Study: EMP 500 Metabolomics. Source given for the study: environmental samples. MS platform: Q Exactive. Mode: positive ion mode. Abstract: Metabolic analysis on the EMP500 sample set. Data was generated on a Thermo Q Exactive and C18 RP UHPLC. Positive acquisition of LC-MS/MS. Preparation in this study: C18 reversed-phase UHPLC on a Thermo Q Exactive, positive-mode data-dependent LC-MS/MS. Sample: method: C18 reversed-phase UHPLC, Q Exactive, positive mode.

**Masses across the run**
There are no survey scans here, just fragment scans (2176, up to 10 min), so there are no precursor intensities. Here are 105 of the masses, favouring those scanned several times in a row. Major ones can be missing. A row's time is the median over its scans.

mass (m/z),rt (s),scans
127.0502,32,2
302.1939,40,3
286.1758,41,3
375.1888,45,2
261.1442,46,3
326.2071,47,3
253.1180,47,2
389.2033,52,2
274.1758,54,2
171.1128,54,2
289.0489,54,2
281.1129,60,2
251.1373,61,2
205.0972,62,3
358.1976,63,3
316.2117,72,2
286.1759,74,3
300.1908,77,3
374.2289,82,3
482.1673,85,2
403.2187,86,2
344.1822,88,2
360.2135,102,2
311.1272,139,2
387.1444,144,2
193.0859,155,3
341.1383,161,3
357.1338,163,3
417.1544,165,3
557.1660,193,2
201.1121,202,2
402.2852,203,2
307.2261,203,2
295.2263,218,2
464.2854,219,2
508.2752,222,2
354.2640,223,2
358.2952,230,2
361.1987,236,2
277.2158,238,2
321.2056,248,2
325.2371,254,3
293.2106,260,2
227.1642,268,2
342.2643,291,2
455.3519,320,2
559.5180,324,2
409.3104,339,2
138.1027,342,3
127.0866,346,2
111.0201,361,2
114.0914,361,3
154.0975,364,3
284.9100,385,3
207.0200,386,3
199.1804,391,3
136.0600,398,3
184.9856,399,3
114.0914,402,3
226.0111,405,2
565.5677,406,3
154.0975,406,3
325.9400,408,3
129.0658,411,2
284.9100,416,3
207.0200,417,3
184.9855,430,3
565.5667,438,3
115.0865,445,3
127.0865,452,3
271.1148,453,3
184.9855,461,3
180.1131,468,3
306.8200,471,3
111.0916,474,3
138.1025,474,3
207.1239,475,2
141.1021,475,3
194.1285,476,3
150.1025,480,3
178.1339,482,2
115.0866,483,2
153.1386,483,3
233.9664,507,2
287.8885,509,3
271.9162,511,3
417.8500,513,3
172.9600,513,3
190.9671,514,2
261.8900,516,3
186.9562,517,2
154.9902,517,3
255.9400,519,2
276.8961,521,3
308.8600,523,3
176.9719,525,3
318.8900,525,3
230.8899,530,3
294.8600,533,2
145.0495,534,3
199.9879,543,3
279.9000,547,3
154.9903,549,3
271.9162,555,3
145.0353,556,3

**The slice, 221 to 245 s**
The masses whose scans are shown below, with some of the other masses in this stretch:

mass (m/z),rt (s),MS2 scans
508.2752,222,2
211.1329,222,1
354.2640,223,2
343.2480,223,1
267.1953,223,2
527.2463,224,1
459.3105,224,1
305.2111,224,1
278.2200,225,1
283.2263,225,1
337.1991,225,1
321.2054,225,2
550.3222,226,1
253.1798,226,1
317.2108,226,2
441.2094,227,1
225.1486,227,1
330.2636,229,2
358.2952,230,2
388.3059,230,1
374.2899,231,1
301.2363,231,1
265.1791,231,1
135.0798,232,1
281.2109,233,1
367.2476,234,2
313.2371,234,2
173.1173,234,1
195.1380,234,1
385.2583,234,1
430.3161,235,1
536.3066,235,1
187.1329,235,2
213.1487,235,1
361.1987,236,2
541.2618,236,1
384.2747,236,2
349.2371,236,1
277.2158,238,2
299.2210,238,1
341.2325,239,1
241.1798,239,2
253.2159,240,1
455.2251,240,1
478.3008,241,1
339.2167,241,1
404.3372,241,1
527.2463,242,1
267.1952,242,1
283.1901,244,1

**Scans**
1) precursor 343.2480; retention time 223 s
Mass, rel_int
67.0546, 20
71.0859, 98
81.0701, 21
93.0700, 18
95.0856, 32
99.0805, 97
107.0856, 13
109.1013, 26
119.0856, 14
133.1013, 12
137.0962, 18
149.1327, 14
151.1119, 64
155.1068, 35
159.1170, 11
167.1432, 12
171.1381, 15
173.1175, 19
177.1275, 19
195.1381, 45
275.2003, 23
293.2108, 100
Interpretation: Ion C19H35O5+, likely [M+H]+ of C19H34O5; structure open. Likely class: Fatty Acyls.
Assigned peaks: m/z 293.2108 C18H29O3+ | m/z 275.2003 C18H27O2+ | m/z 195.1381 C12H19O2+ | m/z 177.1275 C12H17O+ | m/z 173.1175 C9H17O3+ | m/z 171.1381 C10H19O2+ | m/z 167.1432 C11H19O+ | m/z 159.1170 C12H15+ | m/z 155.1068 C9H15O2+ | m/z 151.1119 C10H15O+ | m/z 149.1327 C11H17+ | m/z 137.0962 C9H13O+ | m/z 133.1013 C10H13+ | m/z 119.0856 C9H11+ | m/z 109.1013 C8H13+ | m/z 107.0856 C8H11+ | m/z 99.0805 C6H11O+ | m/z 95.0856 C7H11+ | m/z 93.0700 C7H9+ | m/z 81.0701 C6H9+ | m/z 71.0859 C5H11+ | m/z 67.0546 C5H7+

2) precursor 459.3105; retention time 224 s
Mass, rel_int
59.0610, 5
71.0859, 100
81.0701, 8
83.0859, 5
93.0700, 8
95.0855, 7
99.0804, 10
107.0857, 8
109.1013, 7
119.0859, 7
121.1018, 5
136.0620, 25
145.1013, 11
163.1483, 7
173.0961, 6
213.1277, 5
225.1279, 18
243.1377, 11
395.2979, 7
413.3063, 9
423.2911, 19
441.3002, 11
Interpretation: The ion is C28H43O5+.
Assigned peaks: m/z 441.3002 C28H41O4+ (H2O lost) | m/z 423.2911 C28H39O3+ (2 H2O lost) | m/z 413.3063 C27H41O3+ (CH2O2 lost) | m/z 243.1377 C16H19O2+ | m/z 225.1279 C16H17O+ | m/z 213.1277 C15H17O+ | m/z 173.0961 C12H13O+ | m/z 163.1483 C12H19+ | m/z 145.1013 C11H13+ | m/z 121.1018 C9H13+ | m/z 119.0859 C9H11+ | m/z 109.1013 C8H13+ | m/z 107.0857 C8H11+ | m/z 99.0804 C6H11O+ | m/z 95.0855 C7H11+ | m/z 93.0700 C7H9+ | m/z 83.0859 C6H11+ | m/z 81.0701 C6H9+ | m/z 71.0859 C5H11+

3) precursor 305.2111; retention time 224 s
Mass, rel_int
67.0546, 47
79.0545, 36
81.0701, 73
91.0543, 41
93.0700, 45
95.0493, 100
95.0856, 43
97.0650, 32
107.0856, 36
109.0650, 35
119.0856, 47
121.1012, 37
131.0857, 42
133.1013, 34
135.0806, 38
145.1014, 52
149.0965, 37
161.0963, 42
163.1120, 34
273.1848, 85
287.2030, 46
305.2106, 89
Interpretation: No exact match. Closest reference: FA 18:3;O2 ([M+H-H2O]+ 293.2111), shifted by +12.0000 (+C). (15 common, 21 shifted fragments) Ion formula C19H29O3+. Treat the relationship as a lead only.
Assigned peaks: m/z 305.2106 precursor | m/z 163.1120 C11H15O+ | m/z 161.0963 C11H13O+ | m/z 149.0965 C10H13O+ | m/z 145.1014 C11H13+ | m/z 135.0806 C9H11O+ | m/z 133.1013 C10H13+ | m/z 131.0857 C10H11+ | m/z 121.1012 C9H13+ | m/z 119.0856 C9H11+ | m/z 109.0650 C7H9O+ | m/z 107.0856 C8H11+ | m/z 97.0650 C6H9O+ | m/z 95.0856 C7H11+ | m/z 95.0493 C6H7O+ | m/z 93.0700 C7H9+ | m/z 91.0543 C7H7+ | m/z 81.0701 C6H9+ | m/z 79.0545 C6H7+ | m/z 67.0546 C5H7+

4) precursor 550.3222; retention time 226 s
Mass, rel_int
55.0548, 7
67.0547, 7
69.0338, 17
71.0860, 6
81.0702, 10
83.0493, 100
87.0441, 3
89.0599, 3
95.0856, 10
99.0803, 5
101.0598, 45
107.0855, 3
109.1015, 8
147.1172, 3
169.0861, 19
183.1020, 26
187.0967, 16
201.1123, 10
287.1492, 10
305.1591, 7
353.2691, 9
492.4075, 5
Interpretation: Ion C26H48NO11+, likely [M+NH4]+ of C26H44O11; structure open. Likely class: Carboxylic acids and derivatives.
Assigned peaks: m/z 353.2691 C21H37O4+ | m/z 305.1591 C14H25O7+ | m/z 287.1492 C14H23O6+ | m/z 201.1123 C10H17O4+ | m/z 187.0967 C9H15O4+ | m/z 183.1020 C10H15O3+ | m/z 169.0861 C9H13O3+ | m/z 109.1015 C8H13+ | m/z 101.0598 C5H9O2+ | m/z 99.0803 C6H11O+ | m/z 95.0856 C7H11+ | m/z 83.0493 C5H7O+ | m/z 81.0702 C6H9+ | m/z 71.0860 C5H11+ | m/z 69.0338 C4H5O+ | m/z 67.0547 C5H7+ | m/z 55.0548 C4H7+

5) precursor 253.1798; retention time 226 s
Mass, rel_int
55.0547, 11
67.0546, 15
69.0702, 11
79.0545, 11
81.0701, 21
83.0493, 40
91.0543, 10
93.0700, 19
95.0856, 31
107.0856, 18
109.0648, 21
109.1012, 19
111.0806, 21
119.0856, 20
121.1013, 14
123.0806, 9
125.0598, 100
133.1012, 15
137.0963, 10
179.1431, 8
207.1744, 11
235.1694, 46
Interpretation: The ion is C15H25O3+.
Assigned peaks: m/z 235.1694 C15H23O2+ (H2O lost) | m/z 207.1744 C14H23O+ (CH2O2 lost) | m/z 179.1431 C12H19O+ (C3H6O2 lost) | m/z 137.0963 C9H13O+ | m/z 133.1012 C10H13+ | m/z 125.0598 C7H9O2+ | m/z 123.0806 C8H11O+ | m/z 121.1013 C9H13+ | m/z 119.0856 C9H11+ | m/z 111.0806 C7H11O+ | m/z 109.1012 C8H13+ | m/z 109.0648 C7H9O+ | m/z 107.0856 C8H11+ | m/z 95.0856 C7H11+ | m/z 93.0700 C7H9+ | m/z 91.0543 C7H7+ | m/z 83.0493 C5H7O+ | m/z 81.0701 C6H9+ | m/z 79.0545 C6H7+ | m/z 69.0702 C5H9+ | m/z 67.0546 C5H7+ | m/z 55.0547 C4H7+

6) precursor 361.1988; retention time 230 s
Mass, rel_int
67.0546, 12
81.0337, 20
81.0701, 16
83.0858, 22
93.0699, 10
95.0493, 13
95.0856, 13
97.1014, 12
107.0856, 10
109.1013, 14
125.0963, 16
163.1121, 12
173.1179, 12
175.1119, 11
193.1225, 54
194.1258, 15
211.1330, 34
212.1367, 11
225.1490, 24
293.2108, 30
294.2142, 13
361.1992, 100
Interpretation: The ion is C19H30NaO5+. This ion alone may not settle the call.
Assigned peaks: m/z 361.1992 precursor | m/z 293.2108 C18H29O3+ (CHNaO2 lost) | m/z 225.1490 C13H21O3+ | m/z 211.1330 C12H19O3+ | m/z 193.1225 C12H17O2+ | m/z 175.1119 C12H15O+ | m/z 173.1179 C9H17O3+ | m/z 163.1121 C11H15O+ | m/z 125.0963 C8H13O+ | m/z 109.1013 C8H13+ | m/z 107.0856 C8H11+ | m/z 97.1014 C7H13+ | m/z 95.0856 C7H11+ | m/z 95.0493 C6H7O+ | m/z 93.0699 C7H9+ | m/z 83.0858 C6H11+ | m/z 81.0701 C6H9+ | m/z 81.0337 C5H5O+ | m/z 67.0546 C5H7+

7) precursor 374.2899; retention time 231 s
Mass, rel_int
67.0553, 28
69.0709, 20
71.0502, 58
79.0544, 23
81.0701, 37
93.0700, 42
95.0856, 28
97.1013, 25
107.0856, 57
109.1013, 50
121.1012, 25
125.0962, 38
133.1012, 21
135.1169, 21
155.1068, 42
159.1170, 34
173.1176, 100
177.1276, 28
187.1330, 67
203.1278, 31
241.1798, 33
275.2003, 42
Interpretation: Ion C20H40NO5+, likely [M+NH4]+ of C20H36O5; structure open.
Assigned peaks: m/z 275.2003 C18H27O2+ | m/z 241.1798 C14H25O3+ | m/z 203.1278 C10H19O4+ | m/z 187.1330 C10H19O3+ | m/z 177.1276 C12H17O+ | m/z 173.1176 C9H17O3+ | m/z 159.1170 C12H15+ | m/z 155.1068 C9H15O2+ | m/z 135.1169 C10H15+ | m/z 133.1012 C10H13+ | m/z 125.0962 C8H13O+ | m/z 121.1012 C9H13+ | m/z 109.1013 C8H13+ | m/z 107.0856 C8H11+ | m/z 97.1013 C7H13+ | m/z 95.0856 C7H11+ | m/z 93.0700 C7H9+ | m/z 81.0701 C6H9+ | m/z 79.0544 C6H7+ | m/z 71.0502 C4H7O+ | m/z 69.0709 C5H9+

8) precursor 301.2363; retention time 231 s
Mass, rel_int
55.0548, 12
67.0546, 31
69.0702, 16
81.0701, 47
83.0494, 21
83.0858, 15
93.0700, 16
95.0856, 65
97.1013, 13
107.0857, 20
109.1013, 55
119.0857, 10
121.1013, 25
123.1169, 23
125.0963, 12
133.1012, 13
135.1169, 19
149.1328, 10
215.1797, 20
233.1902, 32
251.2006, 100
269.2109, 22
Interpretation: Ion C17H33O4+, likely [M+H]+ of C17H32O4; structure open. Likely class: Fatty Acyls.
Assigned peaks: m/z 269.2109 C16H29O3+ (CH4O lost) | m/z 251.2006 C16H27O2+ | m/z 233.1902 C16H25O+ | m/z 215.1797 C16H23+ | m/z 149.1328 C11H17+ | m/z 135.1169 C10H15+ | m/z 133.1012 C10H13+ | m/z 125.0963 C8H13O+ | m/z 123.1169 C9H15+ | m/z 121.1013 C9H13+ | m/z 119.0857 C9H11+ | m/z 109.1013 C8H13+ | m/z 107.0857 C8H11+ | m/z 97.1013 C7H13+ | m/z 95.0856 C7H11+ | m/z 93.0700 C7H9+ | m/z 83.0858 C6H11+ | m/z 83.0494 C5H7O+ | m/z 81.0701 C6H9+ | m/z 69.0702 C5H9+ | m/z 67.0546 C5H7+ | m/z 55.0548 C4H7+
Ranked candidates for C17H32O4 [M+H]+: methyl 16-hydroxy-9-oxohexadecanoate, COC(=O)CCCCCCCC(=O)CCCCCCCO (0.49) | methyl 16-hydroxy-8-oxohexadecanoate, COC(=O)CCCCCCC(=O)CCCCCCCCO (0.05) | other (0.46)

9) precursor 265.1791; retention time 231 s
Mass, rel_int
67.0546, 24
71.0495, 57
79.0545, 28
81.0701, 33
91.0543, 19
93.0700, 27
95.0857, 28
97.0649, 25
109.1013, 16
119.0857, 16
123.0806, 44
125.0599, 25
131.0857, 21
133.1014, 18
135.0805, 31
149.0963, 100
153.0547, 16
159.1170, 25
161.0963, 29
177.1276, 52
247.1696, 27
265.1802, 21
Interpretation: The ion is C16H25O3+.
Assigned peaks: m/z 265.1802 precursor | m/z 247.1696 C16H23O2+ (H2O lost) | m/z 177.1276 C12H17O+ (C4H8O2 lost) | m/z 161.0963 C11H13O+ | m/z 159.1170 C12H15+ | m/z 153.0547 C8H9O3+ | m/z 149.0963 C10H13O+ | m/z 135.0805 C9H11O+ | m/z 133.1014 C10H13+ | m/z 131.0857 C10H11+ | m/z 125.0599 C7H9O2+ | m/z 123.0806 C8H11O+ | m/z 119.0857 C9H11+ | m/z 109.1013 C8H13+ | m/z 97.0649 C6H9O+ | m/z 95.0857 C7H11+ | m/z 93.0700 C7H9+ | m/z 91.0543 C7H7+ | m/z 81.0701 C6H9+ | m/z 79.0545 C6H7+ | m/z 71.0495 C4H7O+ | m/z 67.0546 C5H7+

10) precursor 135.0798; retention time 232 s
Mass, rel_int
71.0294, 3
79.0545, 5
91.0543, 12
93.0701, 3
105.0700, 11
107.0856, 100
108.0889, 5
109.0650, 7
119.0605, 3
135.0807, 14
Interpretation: The ion is C9H11O+. Likely class: Benzene and substituted derivatives.
Assigned peaks: m/z 135.0807 precursor | m/z 109.0650 C7H9O+ (C2H2 lost) | m/z 107.0856 C8H11+ (CO lost) | m/z 105.0700 C8H9+ (CH2O lost) | m/z 91.0543 C7H7+ (C2H4O lost) | m/z 79.0545 C6H7+ (C3H4O lost)

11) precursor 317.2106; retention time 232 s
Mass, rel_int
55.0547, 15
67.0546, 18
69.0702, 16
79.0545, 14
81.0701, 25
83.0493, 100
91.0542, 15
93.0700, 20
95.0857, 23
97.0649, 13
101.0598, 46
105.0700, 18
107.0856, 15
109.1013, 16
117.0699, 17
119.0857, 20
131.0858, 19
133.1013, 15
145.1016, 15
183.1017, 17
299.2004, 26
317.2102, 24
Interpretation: The ion is C20H29O3+.
Assigned peaks: m/z 317.2102 precursor | m/z 299.2004 C20H27O2+ (H2O lost) | m/z 183.1017 C10H15O3+ | m/z 145.1016 C11H13+ | m/z 133.1013 C10H13+ | m/z 131.0858 C10H11+ | m/z 119.0857 C9H11+ | m/z 117.0699 C9H9+ | m/z 109.1013 C8H13+ | m/z 107.0856 C8H11+ | m/z 105.0700 C8H9+ | m/z 101.0598 C5H9O2+ | m/z 97.0649 C6H9O+ | m/z 95.0857 C7H11+ | m/z 93.0700 C7H9+ | m/z 91.0542 C7H7+ | m/z 83.0493 C5H7O+ | m/z 81.0701 C6H9+ | m/z 79.0545 C6H7+ | m/z 69.0702 C5H9+ | m/z 67.0546 C5H7+ | m/z 55.0547 C4H7+

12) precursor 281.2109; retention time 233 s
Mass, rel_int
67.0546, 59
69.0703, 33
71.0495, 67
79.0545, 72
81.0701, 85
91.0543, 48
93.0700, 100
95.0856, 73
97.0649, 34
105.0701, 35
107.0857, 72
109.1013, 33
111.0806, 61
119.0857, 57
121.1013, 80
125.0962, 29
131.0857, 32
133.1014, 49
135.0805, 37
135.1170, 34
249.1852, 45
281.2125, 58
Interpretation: The ion is C17H29O3+.
Assigned peaks: m/z 281.2125 precursor | m/z 249.1852 C16H25O2+ (CH4O lost) | m/z 135.1170 C10H15+ | m/z 135.0805 C9H11O+ | m/z 133.1014 C10H13+ | m/z 131.0857 C10H11+ | m/z 125.0962 C8H13O+ | m/z 121.1013 C9H13+ | m/z 119.0857 C9H11+ | m/z 111.0806 C7H11O+ | m/z 109.1013 C8H13+ | m/z 107.0857 C8H11+ | m/z 105.0701 C8H9+ | m/z 97.0649 C6H9O+ | m/z 95.0856 C7H11+ | m/z 93.0700 C7H9+ | m/z 91.0543 C7H7+ | m/z 81.0701 C6H9+ | m/z 79.0545 C6H7+ | m/z 71.0495 C4H7O+ | m/z 69.0703 C5H9+ | m/z 67.0546 C5H7+

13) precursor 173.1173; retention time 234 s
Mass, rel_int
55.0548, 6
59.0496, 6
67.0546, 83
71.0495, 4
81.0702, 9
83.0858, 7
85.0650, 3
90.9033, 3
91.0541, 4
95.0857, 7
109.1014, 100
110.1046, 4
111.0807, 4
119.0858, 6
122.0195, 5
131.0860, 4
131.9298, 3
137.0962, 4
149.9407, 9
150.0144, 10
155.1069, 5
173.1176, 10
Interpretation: The ion is C9H17O3+.
Assigned peaks: m/z 173.1176 precursor | m/z 155.1069 C9H15O2+ (H2O lost) | m/z 119.0858 C9H11+ (3 H2O lost) | m/z 109.1014 C8H13+ (CH2O2 + H2O lost) | m/z 95.0857 C7H11+ (C2H6O3 lost) | m/z 83.0858 C6H11+ (C3H6O3 lost) | m/z 81.0702 C6H9+ (C3H8O3 lost) | m/z 67.0546 C5H7+ | m/z 59.0496 C3H7O+ | m/z 55.0548 C4H7+

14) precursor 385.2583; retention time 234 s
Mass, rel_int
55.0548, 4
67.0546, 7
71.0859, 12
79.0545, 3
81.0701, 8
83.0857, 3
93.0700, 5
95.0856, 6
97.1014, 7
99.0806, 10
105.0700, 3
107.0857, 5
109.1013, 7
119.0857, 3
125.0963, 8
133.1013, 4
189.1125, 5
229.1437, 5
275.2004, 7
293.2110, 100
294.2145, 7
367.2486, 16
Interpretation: Tentatively the lipid MG 18:3;O2 (C21H36O6, [M+H]+).
Assigned peaks: m/z 367.2486 C21H35O5+ (H2O lost) | m/z 293.2110 C18H29O3+ (C3H8O3 lost) | m/z 275.2004 C18H27O2+ | m/z 229.1437 C12H21O4+ | m/z 189.1125 C9H17O4+ | m/z 125.0963 C8H13O+ | m/z 109.1013 C8H13+ | m/z 107.0857 C8H11+ | m/z 99.0806 C6H11O+ | m/z 97.1014 C7H13+ | m/z 95.0856 C7H11+ | m/z 93.0700 C7H9+ | m/z 81.0701 C6H9+ | m/z 71.0859 C5H11+ | m/z 67.0546 C5H7+

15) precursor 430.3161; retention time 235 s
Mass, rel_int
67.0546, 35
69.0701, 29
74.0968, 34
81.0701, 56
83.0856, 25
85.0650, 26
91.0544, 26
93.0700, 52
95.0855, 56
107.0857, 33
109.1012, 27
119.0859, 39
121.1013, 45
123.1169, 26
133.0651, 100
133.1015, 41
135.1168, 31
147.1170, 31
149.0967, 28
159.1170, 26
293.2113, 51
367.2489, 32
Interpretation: Tentative composition C23H44NO6+. This ion alone may not settle the call.
Assigned peaks: m/z 367.2489 C21H35O5+ | m/z 159.1170 C12H15+ | m/z 149.0967 C10H13O+ | m/z 147.1170 C11H15+ | m/z 135.1168 C10H15+ | m/z 133.1015 C10H13+ | m/z 133.0651 C9H9O+ | m/z 123.1169 C9H15+ | m/z 121.1013 C9H13+ | m/z 119.0859 C9H11+ | m/z 109.1012 C8H13+ | m/z 107.0857 C8H11+ | m/z 95.0855 C7H11+ | m/z 93.0700 C7H9+ | m/z 91.0544 C7H7+ | m/z 85.0650 C5H9O+ | m/z 83.0856 C6H11+ | m/z 81.0701 C6H9+ | m/z 74.0968 C4H12N+ | m/z 69.0701 C5H9+ | m/z 67.0546 C5H7+

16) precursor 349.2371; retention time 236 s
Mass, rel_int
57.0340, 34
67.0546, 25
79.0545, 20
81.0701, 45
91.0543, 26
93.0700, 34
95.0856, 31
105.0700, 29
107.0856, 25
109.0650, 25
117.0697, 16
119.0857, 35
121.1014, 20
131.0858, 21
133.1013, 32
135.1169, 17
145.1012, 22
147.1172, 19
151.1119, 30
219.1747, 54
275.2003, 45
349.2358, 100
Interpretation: The ion is C21H33O4+.
Assigned peaks: m/z 349.2358 precursor | m/z 275.2003 C18H27O2+ (C3H6O2 lost) | m/z 219.1747 C15H23O+ | m/z 151.1119 C10H15O+ | m/z 147.1172 C11H15+ | m/z 145.1012 C11H13+ | m/z 135.1169 C10H15+ | m/z 133.1013 C10H13+ | m/z 131.0858 C10H11+ | m/z 121.1014 C9H13+ | m/z 119.0857 C9H11+ | m/z 117.0697 C9H9+ | m/z 109.0650 C7H9O+ | m/z 107.0856 C8H11+ | m/z 105.0700 C8H9+ | m/z 95.0856 C7H11+ | m/z 93.0700 C7H9+ | m/z 91.0543 C7H7+ | m/z 81.0701 C6H9+ | m/z 79.0545 C6H7+ | m/z 67.0546 C5H7+ | m/z 57.0340 C3H5O+

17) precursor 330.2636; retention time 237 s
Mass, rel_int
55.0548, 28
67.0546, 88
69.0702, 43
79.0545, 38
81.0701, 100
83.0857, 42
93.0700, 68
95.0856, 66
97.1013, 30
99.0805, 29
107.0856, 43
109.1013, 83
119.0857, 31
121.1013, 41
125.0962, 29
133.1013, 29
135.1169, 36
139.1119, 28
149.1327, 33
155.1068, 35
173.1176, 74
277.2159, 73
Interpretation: The ion is C18H36NO4+.
Assigned peaks: m/z 277.2159 C18H29O2+ (2 H2O + NH3 lost) | m/z 173.1176 C9H17O3+ | m/z 155.1068 C9H15O2+ | m/z 149.1327 C11H17+ | m/z 139.1119 C9H15O+ | m/z 135.1169 C10H15+ | m/z 133.1013 C10H13+ | m/z 125.0962 C8H13O+ | m/z 121.1013 C9H13+ | m/z 119.0857 C9H11+ | m/z 109.1013 C8H13+ | m/z 107.0856 C8H11+ | m/z 99.0805 C6H11O+ | m/z 97.1013 C7H13+ | m/z 95.0856 C7H11+ | m/z 93.0700 C7H9+ | m/z 83.0857 C6H11+ | m/z 81.0701 C6H9+ | m/z 79.0545 C6H7+ | m/z 69.0702 C5H9+ | m/z 67.0546 C5H7+ | m/z 55.0548 C4H7+

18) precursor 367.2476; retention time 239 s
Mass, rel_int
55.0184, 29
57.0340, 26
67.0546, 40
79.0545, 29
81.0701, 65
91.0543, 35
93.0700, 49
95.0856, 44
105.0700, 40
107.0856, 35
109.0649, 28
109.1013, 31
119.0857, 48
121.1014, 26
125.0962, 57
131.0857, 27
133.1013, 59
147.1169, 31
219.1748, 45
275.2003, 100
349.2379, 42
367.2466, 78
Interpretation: Appears at about the same time as scan 14, and together they fit one molecule, C21H36O6, as [M+H]+ there and [M+H-H2O]+ here. The ion is then C21H35O5+.
Assigned peaks: m/z 367.2466 precursor | m/z 349.2379 C21H33O4+ (H2O lost) | m/z 275.2003 C18H27O2+ (C3H8O3 lost) | m/z 147.1169 C11H15+ | m/z 133.1013 C10H13+ | m/z 131.0857 C10H11+ | m/z 125.0962 C8H13O+ | m/z 121.1014 C9H13+ | m/z 119.0857 C9H11+ | m/z 109.1013 C8H13+ | m/z 109.0649 C7H9O+ | m/z 107.0856 C8H11+ | m/z 105.0700 C8H9+ | m/z 95.0856 C7H11+ | m/z 93.0700 C7H9+ | m/z 91.0543 C7H7+ | m/z 81.0701 C6H9+ | m/z 79.0545 C6H7+ | m/z 67.0546 C5H7+

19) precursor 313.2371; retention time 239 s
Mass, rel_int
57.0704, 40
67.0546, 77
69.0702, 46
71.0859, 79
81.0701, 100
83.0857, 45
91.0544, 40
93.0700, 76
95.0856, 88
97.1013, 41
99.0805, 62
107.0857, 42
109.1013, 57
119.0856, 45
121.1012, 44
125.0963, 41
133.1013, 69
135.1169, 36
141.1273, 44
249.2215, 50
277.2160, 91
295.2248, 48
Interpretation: The ion is C18H33O4+.
Assigned peaks: m/z 277.2160 C18H29O2+ (2 H2O lost) | m/z 249.2215 C17H29O+ (CH2O2 + H2O lost) | m/z 141.1273 C9H17O+ | m/z 135.1169 C10H15+ | m/z 133.1013 C10H13+ | m/z 125.0963 C8H13O+ | m/z 121.1012 C9H13+ | m/z 119.0856 C9H11+ | m/z 109.1013 C8H13+ | m/z 107.0857 C8H11+ | m/z 99.0805 C6H11O+ | m/z 97.1013 C7H13+ | m/z 95.0856 C7H11+ | m/z 93.0700 C7H9+ | m/z 91.0544 C7H7+ | m/z 83.0857 C6H11+ | m/z 81.0701 C6H9+ | m/z 71.0859 C5H11+ | m/z 69.0702 C5H9+ | m/z 67.0546 C5H7+ | m/z 57.0704 C4H9+

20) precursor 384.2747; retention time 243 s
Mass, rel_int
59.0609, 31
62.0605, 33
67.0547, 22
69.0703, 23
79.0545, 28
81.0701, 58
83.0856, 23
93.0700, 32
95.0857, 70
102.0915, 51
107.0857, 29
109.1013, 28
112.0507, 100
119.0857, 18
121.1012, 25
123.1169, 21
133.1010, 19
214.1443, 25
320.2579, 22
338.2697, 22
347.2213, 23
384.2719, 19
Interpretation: Tentative composition C21H38NO5+.
Assigned peaks: m/z 384.2719 precursor | m/z 338.2697 C20H36NO3+ (CH2O2 lost) | m/z 320.2579 C20H34NO2+ (CH2O2 + H2O lost) | m/z 214.1443 C11H20NO3+ | m/z 133.1010 C10H13+ | m/z 123.1169 C9H15+ | m/z 121.1012 C9H13+ | m/z 119.0857 C9H11+ | m/z 109.1013 C8H13+ | m/z 107.0857 C8H11+ | m/z 95.0857 C7H11+ | m/z 93.0700 C7H9+ | m/z 83.0856 C6H11+ | m/z 81.0701 C6H9+ | m/z 79.0545 C6H7+ | m/z 69.0703 C5H9+ | m/z 67.0547 C5H7+

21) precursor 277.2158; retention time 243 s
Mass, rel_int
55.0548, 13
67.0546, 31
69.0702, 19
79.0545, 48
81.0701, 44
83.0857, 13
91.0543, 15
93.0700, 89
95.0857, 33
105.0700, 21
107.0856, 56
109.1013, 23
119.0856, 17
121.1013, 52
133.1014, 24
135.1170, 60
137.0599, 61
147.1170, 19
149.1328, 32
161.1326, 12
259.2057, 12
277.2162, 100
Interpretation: The ion is C18H29O2+. Likely class: Fatty Acyls.
Assigned peaks: m/z 277.2162 precursor | m/z 259.2057 C18H27O+ (H2O lost) | m/z 161.1326 C12H17+ | m/z 149.1328 C11H17+ | m/z 147.1170 C11H15+ | m/z 137.0599 C8H9O2+ | m/z 135.1170 C10H15+ | m/z 133.1014 C10H13+ | m/z 121.1013 C9H13+ | m/z 119.0856 C9H11+ | m/z 109.1013 C8H13+ | m/z 107.0856 C8H11+ | m/z 105.0700 C8H9+ | m/z 95.0857 C7H11+ | m/z 93.0700 C7H9+ | m/z 91.0543 C7H7+ | m/z 83.0857 C6H11+ | m/z 81.0701 C6H9+ | m/z 79.0545 C6H7+ | m/z 69.0702 C5H9+ | m/z 67.0546 C5H7+ | m/z 55.0548 C4H7+

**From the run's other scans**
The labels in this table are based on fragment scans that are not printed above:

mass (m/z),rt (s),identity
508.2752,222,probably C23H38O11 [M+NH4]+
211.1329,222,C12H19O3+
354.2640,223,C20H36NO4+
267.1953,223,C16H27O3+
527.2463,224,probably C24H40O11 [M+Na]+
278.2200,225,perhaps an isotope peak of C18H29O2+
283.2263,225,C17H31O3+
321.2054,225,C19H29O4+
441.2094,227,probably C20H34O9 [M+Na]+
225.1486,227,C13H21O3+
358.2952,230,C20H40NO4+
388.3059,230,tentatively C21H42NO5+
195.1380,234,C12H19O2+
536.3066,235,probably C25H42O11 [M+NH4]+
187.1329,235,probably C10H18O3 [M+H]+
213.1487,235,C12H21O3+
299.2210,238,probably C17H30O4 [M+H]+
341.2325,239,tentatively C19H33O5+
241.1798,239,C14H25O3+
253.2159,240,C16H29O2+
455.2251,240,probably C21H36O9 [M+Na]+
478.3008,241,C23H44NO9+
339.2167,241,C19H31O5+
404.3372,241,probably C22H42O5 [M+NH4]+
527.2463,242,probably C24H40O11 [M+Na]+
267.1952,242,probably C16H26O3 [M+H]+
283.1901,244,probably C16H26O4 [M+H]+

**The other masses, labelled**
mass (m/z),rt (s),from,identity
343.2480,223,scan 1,probably C19H34O5 [M+H]+
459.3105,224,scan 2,C28H43O5+
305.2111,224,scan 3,C19H29O3+
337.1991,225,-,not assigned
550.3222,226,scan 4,probably C26H44O11 [M+NH4]+
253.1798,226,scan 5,C15H25O3+
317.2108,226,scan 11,C20H29O3+
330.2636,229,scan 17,C18H36NO4+
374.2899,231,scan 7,probably C20H36O5 [M+NH4]+
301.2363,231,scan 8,probably C17H32O4 [M+H]+
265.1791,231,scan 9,C16H25O3+
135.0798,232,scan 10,C9H11O+
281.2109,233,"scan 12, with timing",probably [M+H-H2O]+ of the molecule that gives 299.2210 (C17H30O4)
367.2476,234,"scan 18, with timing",probably [M+H-H2O]+ of the molecule that gives 385.2583 (tentatively MG 18:3;O2)
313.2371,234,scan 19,C18H33O4+
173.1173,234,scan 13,C9H17O3+
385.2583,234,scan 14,"tentatively MG 18:3;O2, C21H36O6 [M+H]+"
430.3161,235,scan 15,tentatively C23H44NO6+
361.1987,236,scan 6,probably C19H30NaO5+
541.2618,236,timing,probably [M+Na]+ of the molecule that gives 536.3066 (C25H42O11)
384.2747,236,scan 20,tentatively C21H38NO5+
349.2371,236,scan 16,C21H33O4+
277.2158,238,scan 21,C18H29O2+

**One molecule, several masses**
- At 234 s, 2 masses probably come from one molecule, tentatively MG 18:3;O2 (C21H36O6): 385.2583 [M+H]+ and 367.2476 [M+H-H2O]+.
- At 235 s, 2 masses probably come from one molecule, C25H42O11: 536.3066 [M+NH4]+ and 541.2618 [M+Na]+.
- At 238 s, 2 masses probably come from one molecule, C17H30O4: 299.2210 [M+H]+ and 281.2109 [M+H-H2O]+.